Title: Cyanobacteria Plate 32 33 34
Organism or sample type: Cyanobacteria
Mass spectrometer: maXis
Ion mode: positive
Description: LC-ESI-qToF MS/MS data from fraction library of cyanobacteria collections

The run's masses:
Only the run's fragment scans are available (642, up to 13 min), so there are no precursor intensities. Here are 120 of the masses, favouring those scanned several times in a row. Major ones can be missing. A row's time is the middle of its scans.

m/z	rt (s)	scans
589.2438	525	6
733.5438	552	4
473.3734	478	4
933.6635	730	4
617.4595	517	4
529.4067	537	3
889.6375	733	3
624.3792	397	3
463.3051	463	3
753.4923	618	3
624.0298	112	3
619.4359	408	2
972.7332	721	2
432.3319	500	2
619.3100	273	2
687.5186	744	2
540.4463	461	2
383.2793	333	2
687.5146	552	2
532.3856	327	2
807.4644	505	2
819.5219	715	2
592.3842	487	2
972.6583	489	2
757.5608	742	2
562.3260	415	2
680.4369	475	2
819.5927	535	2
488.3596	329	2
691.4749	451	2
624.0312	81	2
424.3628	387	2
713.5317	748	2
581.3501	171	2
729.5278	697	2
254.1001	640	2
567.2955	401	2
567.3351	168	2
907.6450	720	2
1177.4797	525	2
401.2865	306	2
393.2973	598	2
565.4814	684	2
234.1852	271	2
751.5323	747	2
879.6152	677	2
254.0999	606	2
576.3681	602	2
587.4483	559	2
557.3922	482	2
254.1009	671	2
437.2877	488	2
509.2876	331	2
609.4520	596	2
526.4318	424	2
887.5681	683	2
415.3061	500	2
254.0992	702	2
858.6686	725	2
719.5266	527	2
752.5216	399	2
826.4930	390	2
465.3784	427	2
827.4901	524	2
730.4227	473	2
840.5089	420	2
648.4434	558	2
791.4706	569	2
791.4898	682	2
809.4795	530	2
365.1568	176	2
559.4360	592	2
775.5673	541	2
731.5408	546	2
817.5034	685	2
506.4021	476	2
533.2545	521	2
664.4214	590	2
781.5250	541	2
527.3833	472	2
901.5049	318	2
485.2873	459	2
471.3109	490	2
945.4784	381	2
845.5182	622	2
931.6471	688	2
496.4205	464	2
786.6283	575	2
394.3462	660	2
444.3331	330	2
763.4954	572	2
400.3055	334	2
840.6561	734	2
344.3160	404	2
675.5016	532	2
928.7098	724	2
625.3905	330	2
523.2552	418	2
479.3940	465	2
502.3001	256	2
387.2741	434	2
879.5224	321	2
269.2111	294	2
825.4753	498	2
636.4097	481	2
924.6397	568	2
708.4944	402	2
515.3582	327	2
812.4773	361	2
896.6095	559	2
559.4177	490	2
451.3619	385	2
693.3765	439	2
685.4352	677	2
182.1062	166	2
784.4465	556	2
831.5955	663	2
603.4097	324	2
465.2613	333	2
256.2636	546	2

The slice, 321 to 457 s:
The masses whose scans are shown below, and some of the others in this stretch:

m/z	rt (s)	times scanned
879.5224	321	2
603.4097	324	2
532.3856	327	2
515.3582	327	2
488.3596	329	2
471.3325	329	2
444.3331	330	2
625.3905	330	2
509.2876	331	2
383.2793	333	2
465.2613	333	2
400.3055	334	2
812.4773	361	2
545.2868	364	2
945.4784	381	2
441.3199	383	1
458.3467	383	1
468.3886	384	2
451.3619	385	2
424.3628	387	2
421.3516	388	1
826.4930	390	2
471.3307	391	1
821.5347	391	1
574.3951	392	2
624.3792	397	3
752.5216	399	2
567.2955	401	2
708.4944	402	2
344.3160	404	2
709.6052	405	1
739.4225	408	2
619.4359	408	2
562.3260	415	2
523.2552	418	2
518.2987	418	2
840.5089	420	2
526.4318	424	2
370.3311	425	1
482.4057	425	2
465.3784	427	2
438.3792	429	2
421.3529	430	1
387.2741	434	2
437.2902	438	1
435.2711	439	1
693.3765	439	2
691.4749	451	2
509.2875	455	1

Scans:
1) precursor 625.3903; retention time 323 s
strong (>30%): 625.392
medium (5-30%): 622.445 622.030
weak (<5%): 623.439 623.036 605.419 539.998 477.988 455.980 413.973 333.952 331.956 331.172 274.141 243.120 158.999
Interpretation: Ion formula probably C34H57O10+. The call may need more than this one scan.

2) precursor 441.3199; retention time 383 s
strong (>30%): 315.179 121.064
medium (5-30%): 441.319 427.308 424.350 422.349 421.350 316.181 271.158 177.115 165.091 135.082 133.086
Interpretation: Ion formula probably C25H45O6+. Another ion of the same compound would help confirm this.
Peak formulas, by exact mass:
- m/z 121.064 C8H9O+
- m/z 165.091 C10H13O2+
- m/z 315.179 C16H27O6+ loss of C9H18
- m/z 441.319 C25H45O6+ (precursor)

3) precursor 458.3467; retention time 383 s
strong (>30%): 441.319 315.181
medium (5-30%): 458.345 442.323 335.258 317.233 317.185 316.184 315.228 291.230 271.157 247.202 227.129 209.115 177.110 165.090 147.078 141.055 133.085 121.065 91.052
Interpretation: Likely formula C25H44O6 ([M+NH4]+, ion C25H48NO6+).
Peak formulas, by exact mass:
- m/z 121.065 C8H9O+
- m/z 141.055 C7H9O3+
- m/z 165.090 C10H13O2+
- m/z 227.129 C12H19O4+
- m/z 315.181 C16H27O6+ loss of C9H21N
- m/z 317.233 C17H33O5+ loss of C8H15NO
- m/z 441.319 C25H45O6+ loss of NH3
- m/z 458.345 C25H48NO6+ (precursor)
Candidates for C25H44O6 [M+NH4]+, with the chance of each:
- 0.26 CCCCCCC(C)(C)c1ccc(OCCOCCOCCOCCOCCO)cc1
- 0.11 CCCCCCCCCc1ccc(OCCOCCOCCOCCOCCO)cc1
- 0.04 CCCCCC(C)(CC)c1ccc(OCCOCCOCCOCCOCCO)cc1
- 0.59 none of these

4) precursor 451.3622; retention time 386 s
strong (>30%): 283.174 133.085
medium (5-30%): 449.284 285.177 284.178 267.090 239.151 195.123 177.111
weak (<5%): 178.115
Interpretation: Ion formula C24H51O7+; adduct and structure open. Another ion of the same compound would help confirm this.
Peak formulas, by exact mass:
- m/z 195.123 C8H19O5+
- m/z 283.174 C12H27O7+ loss of C12H24

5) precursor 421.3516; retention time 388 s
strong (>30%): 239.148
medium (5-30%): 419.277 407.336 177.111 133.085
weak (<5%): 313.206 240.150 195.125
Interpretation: Likely formula C23H48O6 ([M+H]+, ion C23H49O6+). Likely class: Organooxygen compounds.
Peak formulas, by exact mass:
- m/z 239.148 C10H23O6+ loss of C13H26
- m/z 407.336 C22H47O6+ loss of CH2
Candidates for C23H48O6 [M+H]+, with the chance of each:
- 0.10 CCCCCCCCCCCC(C)OCCOCCOCCOCCOCCO (in silico)
- 0.08 2-[2-[2-[2-(2-tridecoxyethoxy)ethoxy]ethoxy]ethoxy]ethanol, CCCCCCCCCCCCCOCCOCCOCCOCCOCCO
- 0.07 CCCCCCCCCC(CCC)OCCOCCOCCOCCOCCO
- 0.75 none of these

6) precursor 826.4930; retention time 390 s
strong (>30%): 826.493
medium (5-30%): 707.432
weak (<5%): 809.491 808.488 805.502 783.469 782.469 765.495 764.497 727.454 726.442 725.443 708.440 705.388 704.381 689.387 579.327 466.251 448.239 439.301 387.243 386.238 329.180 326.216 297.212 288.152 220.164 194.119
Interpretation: Likely formula C42H69N5O10 ([M+Na]+, ion C42H69N5NaO10+). Another ion of the same compound would help confirm this.
Peak formulas, by exact mass:
- m/z 194.119 C11H16NO2+
- m/z 220.164 C9H22N3O3+
- m/z 297.212 C11H29N4O5+
- m/z 725.443 C38H62N4NaO8+ loss of C4H7NO2
- m/z 764.497 C41H67N5NaO7+ loss of CH2O3
- m/z 783.469 C41H66N3NaO10+•
- m/z 808.488 C42H67N5NaO9+ loss of H2O
- m/z 809.491 C42H68N5NaO9+•
- m/z 826.493 C42H69N5NaO10+ (precursor)

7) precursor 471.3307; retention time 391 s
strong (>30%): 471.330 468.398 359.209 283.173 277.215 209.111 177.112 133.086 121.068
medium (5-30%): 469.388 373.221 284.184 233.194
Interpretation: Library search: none. Tentative formulas, best first: C26H47O7+, score 0.33. Fragments with one fitting formula: 133.086 C6H13O3+. Often a marker: 133.086 (polyethylene glycol unit); isomers are possible.

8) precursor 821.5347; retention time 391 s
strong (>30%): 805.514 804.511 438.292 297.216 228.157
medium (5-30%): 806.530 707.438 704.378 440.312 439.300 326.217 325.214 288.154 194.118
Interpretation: Appears at about the same time as scan 6, and the two masses fit one molecule, C42H69N5O10, as [M+Na]+ there and [M+NH4]+ here. The ion is then C42H73N6O10+.
Peak formulas, by exact mass:
- m/z 194.118 C11H16NO2+
- m/z 288.154 C12H22N3O5+
- m/z 297.216 C16H29N2O3+
- m/z 440.312 C23H42N3O5+
- m/z 804.511 C42H70N5O10+ loss of NH3

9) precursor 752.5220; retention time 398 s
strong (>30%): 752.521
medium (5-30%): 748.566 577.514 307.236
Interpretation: A weak lead: PC 32:2, C40H76NO8P, [M+Na]+. A better scan would help confirm this.

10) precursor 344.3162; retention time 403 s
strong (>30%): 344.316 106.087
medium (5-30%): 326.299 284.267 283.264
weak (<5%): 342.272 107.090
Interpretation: [M+H]+ of C20H41NO3; probably N,N-bis(2-hydroxyethyl)hexadecanamide, CCCCCCCCCCCCCCCC(=O)N(CCO)CCO or a near isomer. Likely class: Fatty Acyls.
Peak formulas, by exact mass:
- m/z 106.087 C4H12NO2+
- m/z 283.264 C18H35O2+ loss of C2H7NO
- m/z 344.316 C20H42NO3+ (precursor)

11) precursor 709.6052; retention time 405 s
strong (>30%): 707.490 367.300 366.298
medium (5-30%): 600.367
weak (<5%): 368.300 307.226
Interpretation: Elutes with scan 10, and together they fit one molecule, C20H41NO3, as [M+H]+ there and [2M+Na]+ here. [2M+Na]+ of C20H41NO3; probably N,N-bis(2-hydroxyethyl)hexadecanamide, CCCCCCCCCCCCCCCC(=O)N(CCO)CCO or a near isomer. Likely class: Fatty Acyls. Another ion of the same compound would help confirm this.

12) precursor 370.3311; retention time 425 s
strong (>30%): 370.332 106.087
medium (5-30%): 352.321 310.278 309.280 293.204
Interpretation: Likely the lipid FA 18:1 amide of diethanolamine (C22H43NO3, [M+H]+).
Peak formulas, by exact mass:
- m/z 106.087 C4H12NO2+
- m/z 309.280 C20H37O2+ loss of C2H7NO
- m/z 352.321 C22H42NO2+ loss of H2O
- m/z 370.332 C22H44NO3+ (precursor)

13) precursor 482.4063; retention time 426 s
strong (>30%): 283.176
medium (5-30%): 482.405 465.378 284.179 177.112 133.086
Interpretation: Likely formula C25H52O7 ([M+NH4]+, ion C25H56NO7+). Likely class: Organooxygen compounds.
Peak formulas, by exact mass:
- m/z 283.176 C12H27O7+ loss of C13H29N
- m/z 465.378 C25H53O7+ loss of NH3
- m/z 482.405 C25H56NO7+ (precursor)

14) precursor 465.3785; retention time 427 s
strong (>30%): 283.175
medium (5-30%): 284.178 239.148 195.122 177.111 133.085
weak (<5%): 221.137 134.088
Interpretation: Appears at about the same time as scan 13, and the two masses fit one molecule, C25H52O7, as [M+NH4]+ there and [M+H]+ here. So this ion is probably C25H53O7+.
Peak formulas, by exact mass:
- m/z 195.122 C8H19O5+
- m/z 239.148 C10H23O6+
- m/z 283.175 C12H27O7+ loss of C13H26
Candidates for C25H52O7 [M+H]+, with the chance of each:
- 0.08 CCCCCCCCCCCCCOCCOCCOCCOCCOCCOCCO
- 0.04 CCCCCCCCC(CCCC)OCCOCCOCCOCCOCCOCCO
- 0.04 CCCCCCCC(CCCCC)OCCOCCOCCOCCOCCOCCO
- 0.03 CCCCCCCCCCCC(C)OCCOCCOCCOCCOCCOCCO (in silico)
- 0.81 none of these

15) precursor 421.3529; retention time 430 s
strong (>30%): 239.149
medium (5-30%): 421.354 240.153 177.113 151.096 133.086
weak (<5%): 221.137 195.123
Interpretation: Likely formula C23H48O6 ([M+H]+, ion C23H49O6+). Likely class: Organooxygen compounds.
Peak formulas, by exact mass:
- m/z 151.096 C6H15O4+
- m/z 239.149 C10H23O6+ loss of C13H26
- m/z 421.354 C23H49O6+ (precursor)
Candidates for C23H48O6 [M+H]+, with the chance of each:
- 0.46 2-[2-[2-[2-(2-tridecoxyethoxy)ethoxy]ethoxy]ethoxy]ethanol, CCCCCCCCCCCCCOCCOCCOCCOCCOCCO
- 0.04 CC(C)CC(C)CC(C)CC(C)COCCOCCOCCOCCOCCO
- 0.03 CC(C)CC(C)CCCC(C)CCOCCOCCOCCOCCOCCO
- 0.47 none of these

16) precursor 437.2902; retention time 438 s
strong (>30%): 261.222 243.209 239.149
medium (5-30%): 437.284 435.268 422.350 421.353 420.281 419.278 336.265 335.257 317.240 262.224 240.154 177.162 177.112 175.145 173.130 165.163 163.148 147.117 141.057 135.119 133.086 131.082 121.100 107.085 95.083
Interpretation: Likely formula C25H40O6 ([M+H]+, ion C25H41O6+). Likely class: Glycerolipids.
Peak formulas, by exact mass:
- m/z 107.085 C8H11+
- m/z 121.100 C9H13+
- m/z 147.117 C11H15+
- m/z 163.148 C12H19+
- m/z 165.163 C12H21+
- m/z 239.149 C10H23O6+ loss of C15H18
- m/z 243.209 C18H27+ loss of C7H14O6
- m/z 261.222 C18H29O+ loss of C7H12O5
- m/z 335.257 C21H35O3+ loss of C4H6O3
- m/z 419.278 C25H39O5+ loss of H2O
- m/z 437.284 C25H41O6+ (precursor)

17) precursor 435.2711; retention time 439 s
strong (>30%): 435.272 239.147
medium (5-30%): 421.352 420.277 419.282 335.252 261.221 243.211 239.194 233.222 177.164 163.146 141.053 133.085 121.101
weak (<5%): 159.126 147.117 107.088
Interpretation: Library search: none. Formula: undetermined. Fragments with one fitting formula: 147.117 C11H15+, 121.101 C9H13+.

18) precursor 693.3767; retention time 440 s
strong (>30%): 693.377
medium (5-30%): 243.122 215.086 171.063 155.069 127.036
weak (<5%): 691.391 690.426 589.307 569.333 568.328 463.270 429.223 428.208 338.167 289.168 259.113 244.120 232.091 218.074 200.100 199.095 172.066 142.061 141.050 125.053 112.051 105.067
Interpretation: Ion formula probably C42H54NaO7+.
Peak formulas, by exact mass:
- m/z 127.036 C4H8NaO3+
- m/z 171.063 C6H12NaO4+
- m/z 199.095 C8H16NaO4+
- m/z 215.086 C17H11+
- m/z 338.167 C25H22O+•
- m/z 428.208 C30H29NaO+•
- m/z 429.223 C23H34NaO6+
- m/z 693.377 C42H54NaO7+ (precursor)

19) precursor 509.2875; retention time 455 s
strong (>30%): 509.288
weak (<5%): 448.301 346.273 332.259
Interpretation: Ion formula probably C29H42NaO6+. A better scan would help confirm this.

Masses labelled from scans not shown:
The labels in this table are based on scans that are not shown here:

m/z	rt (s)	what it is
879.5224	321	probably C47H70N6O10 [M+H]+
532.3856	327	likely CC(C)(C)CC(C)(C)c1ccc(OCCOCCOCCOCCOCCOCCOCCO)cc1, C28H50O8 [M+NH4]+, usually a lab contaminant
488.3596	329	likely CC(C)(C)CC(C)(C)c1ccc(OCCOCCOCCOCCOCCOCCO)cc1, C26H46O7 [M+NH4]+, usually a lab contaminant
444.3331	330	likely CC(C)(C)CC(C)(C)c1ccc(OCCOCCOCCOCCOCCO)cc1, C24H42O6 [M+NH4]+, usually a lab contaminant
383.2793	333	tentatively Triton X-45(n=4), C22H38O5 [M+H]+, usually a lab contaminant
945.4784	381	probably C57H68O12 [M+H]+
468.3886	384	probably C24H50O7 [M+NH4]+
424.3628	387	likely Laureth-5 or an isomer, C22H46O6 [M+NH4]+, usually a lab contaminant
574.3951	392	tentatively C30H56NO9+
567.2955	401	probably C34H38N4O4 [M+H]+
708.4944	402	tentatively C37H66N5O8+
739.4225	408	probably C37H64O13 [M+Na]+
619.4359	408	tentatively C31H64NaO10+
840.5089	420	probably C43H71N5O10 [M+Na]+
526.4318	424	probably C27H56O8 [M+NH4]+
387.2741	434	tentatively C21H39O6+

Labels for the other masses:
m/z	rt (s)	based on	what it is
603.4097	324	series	likely an ethoxylated polymer, in a series 44.026 Da apart in neutral mass
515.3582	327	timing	probably [M+H]+ of the molecule that gives 532.3856 (C28H50O8), usually a lab contaminant
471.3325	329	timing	probably [M+H]+ of the molecule that gives 488.3596 (C26H46O7), usually a lab contaminant
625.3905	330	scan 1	tentatively C34H57O10+
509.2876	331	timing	probably [M+K]+ of the molecule that gives 488.3596 (C26H46O7), usually a lab contaminant
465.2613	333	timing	probably [M+K]+ of the molecule that gives 444.3331 (likely CC(C)(C)CC(C)(C)c1ccc(OCCOCCOCCOCCOCCO)cc1), usually a lab contaminant
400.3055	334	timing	probably [M+NH4]+ of the molecule that gives 383.2793 (tentatively Triton X-45(n=4)), usually a lab contaminant
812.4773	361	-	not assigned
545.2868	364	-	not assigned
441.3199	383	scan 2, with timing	probably [M+H]+ of the molecule that gives 458.3467 (C25H44O6)
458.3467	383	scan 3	probably C25H44O6 [M+NH4]+
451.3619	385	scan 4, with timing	probably [M+H]+ of the molecule that gives 468.3886 (C24H50O7)
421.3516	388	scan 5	probably C23H48O6 [M+H]+
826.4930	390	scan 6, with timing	probably [M+Na]+ of the molecule that gives 821.5347 (C42H69N5O10)
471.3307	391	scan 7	not assigned
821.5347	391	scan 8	probably C42H69N5O10 [M+NH4]+
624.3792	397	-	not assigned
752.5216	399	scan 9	tentatively PC 32:2, C40H76NO8P [M+Na]+
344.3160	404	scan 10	likely N,N-bis(2-hydroxyethyl)hexadecanamide or an isomer, C20H41NO3 [M+H]+, usually a lab contaminant
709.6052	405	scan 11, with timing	probably [2M+Na]+ of the molecule that gives 344.3160 (likely N,N-bis(2-hydroxyethyl)hexadecanamide or an isomer), usually a lab contaminant
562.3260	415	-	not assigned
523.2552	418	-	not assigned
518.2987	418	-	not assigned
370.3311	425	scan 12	likely FA 18:1 amide of diethanolamine, C22H43NO3 [M+H]+, usually a lab contaminant
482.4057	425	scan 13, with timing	probably [M+NH4]+ of the molecule that gives 465.3784 (C25H52O7)
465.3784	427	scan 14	probably C25H52O7 [M+H]+
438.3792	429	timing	probably [M+NH4]+ of the molecule that gives 421.3529 (C23H48O6)
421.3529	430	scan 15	probably C23H48O6 [M+H]+
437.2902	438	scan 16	probably C25H40O6 [M+H]+
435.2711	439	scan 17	not assigned
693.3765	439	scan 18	tentatively C42H54NaO7+
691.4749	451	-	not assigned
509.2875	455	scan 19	tentatively C29H42NaO6+

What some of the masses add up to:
- At 327 s, 2 masses probably come from one molecule, likely CC(C)(C)CC(C)(C)c1ccc(OCCOCCOCCOCCOCCOCCOCCO)cc1 (C28H50O8), usually a lab contaminant: 532.3856 [M+NH4]+ and 515.3582 [M+H]+.
- At 329 s, 3 masses probably come from one molecule, likely CC(C)(C)CC(C)(C)c1ccc(OCCOCCOCCOCCOCCOCCO)cc1 (C26H46O7), usually a lab contaminant: 488.3596 [M+NH4]+, 471.3325 [M+H]+ and 509.2876 [M+K]+.
- At 330 s, 2 masses probably come from one molecule, likely CC(C)(C)CC(C)(C)c1ccc(OCCOCCOCCOCCOCCO)cc1 (C24H42O6), usually a lab contaminant: 444.3331 [M+NH4]+ and 465.2613 [M+K]+.
- At 333 s, 2 masses probably come from one molecule, tentatively Triton X-45(n=4) (C22H38O5), usually a lab contaminant: 383.2793 [M+H]+ and 400.3055 [M+NH4]+.
- At 383 s, 2 masses probably come from one molecule, C25H44O6: 458.3467 [M+NH4]+ and 441.3199 [M+H]+.
- At 384 s, 2 masses probably come from one molecule, C24H50O7: 468.3886 [M+NH4]+ and 451.3619 [M+H]+.
- At 391 s, 2 masses probably come from one molecule, C42H69N5O10: 821.5347 [M+NH4]+ and 826.4930 [M+Na]+.
- At 404 s, 2 masses probably come from one molecule, likely N,N-bis(2-hydroxyethyl)hexadecanamide or an isomer (C20H41NO3), usually a lab contaminant: 344.3160 [M+H]+ and 709.6052 [2M+Na]+.
- At 427 s, 2 masses probably come from one molecule, C25H52O7: 465.3784 [M+H]+ and 482.4057 [M+NH4]+.
- At 430 s, 2 masses probably come from one molecule, C23H48O6: 421.3529 [M+H]+ and 438.3792 [M+NH4]+.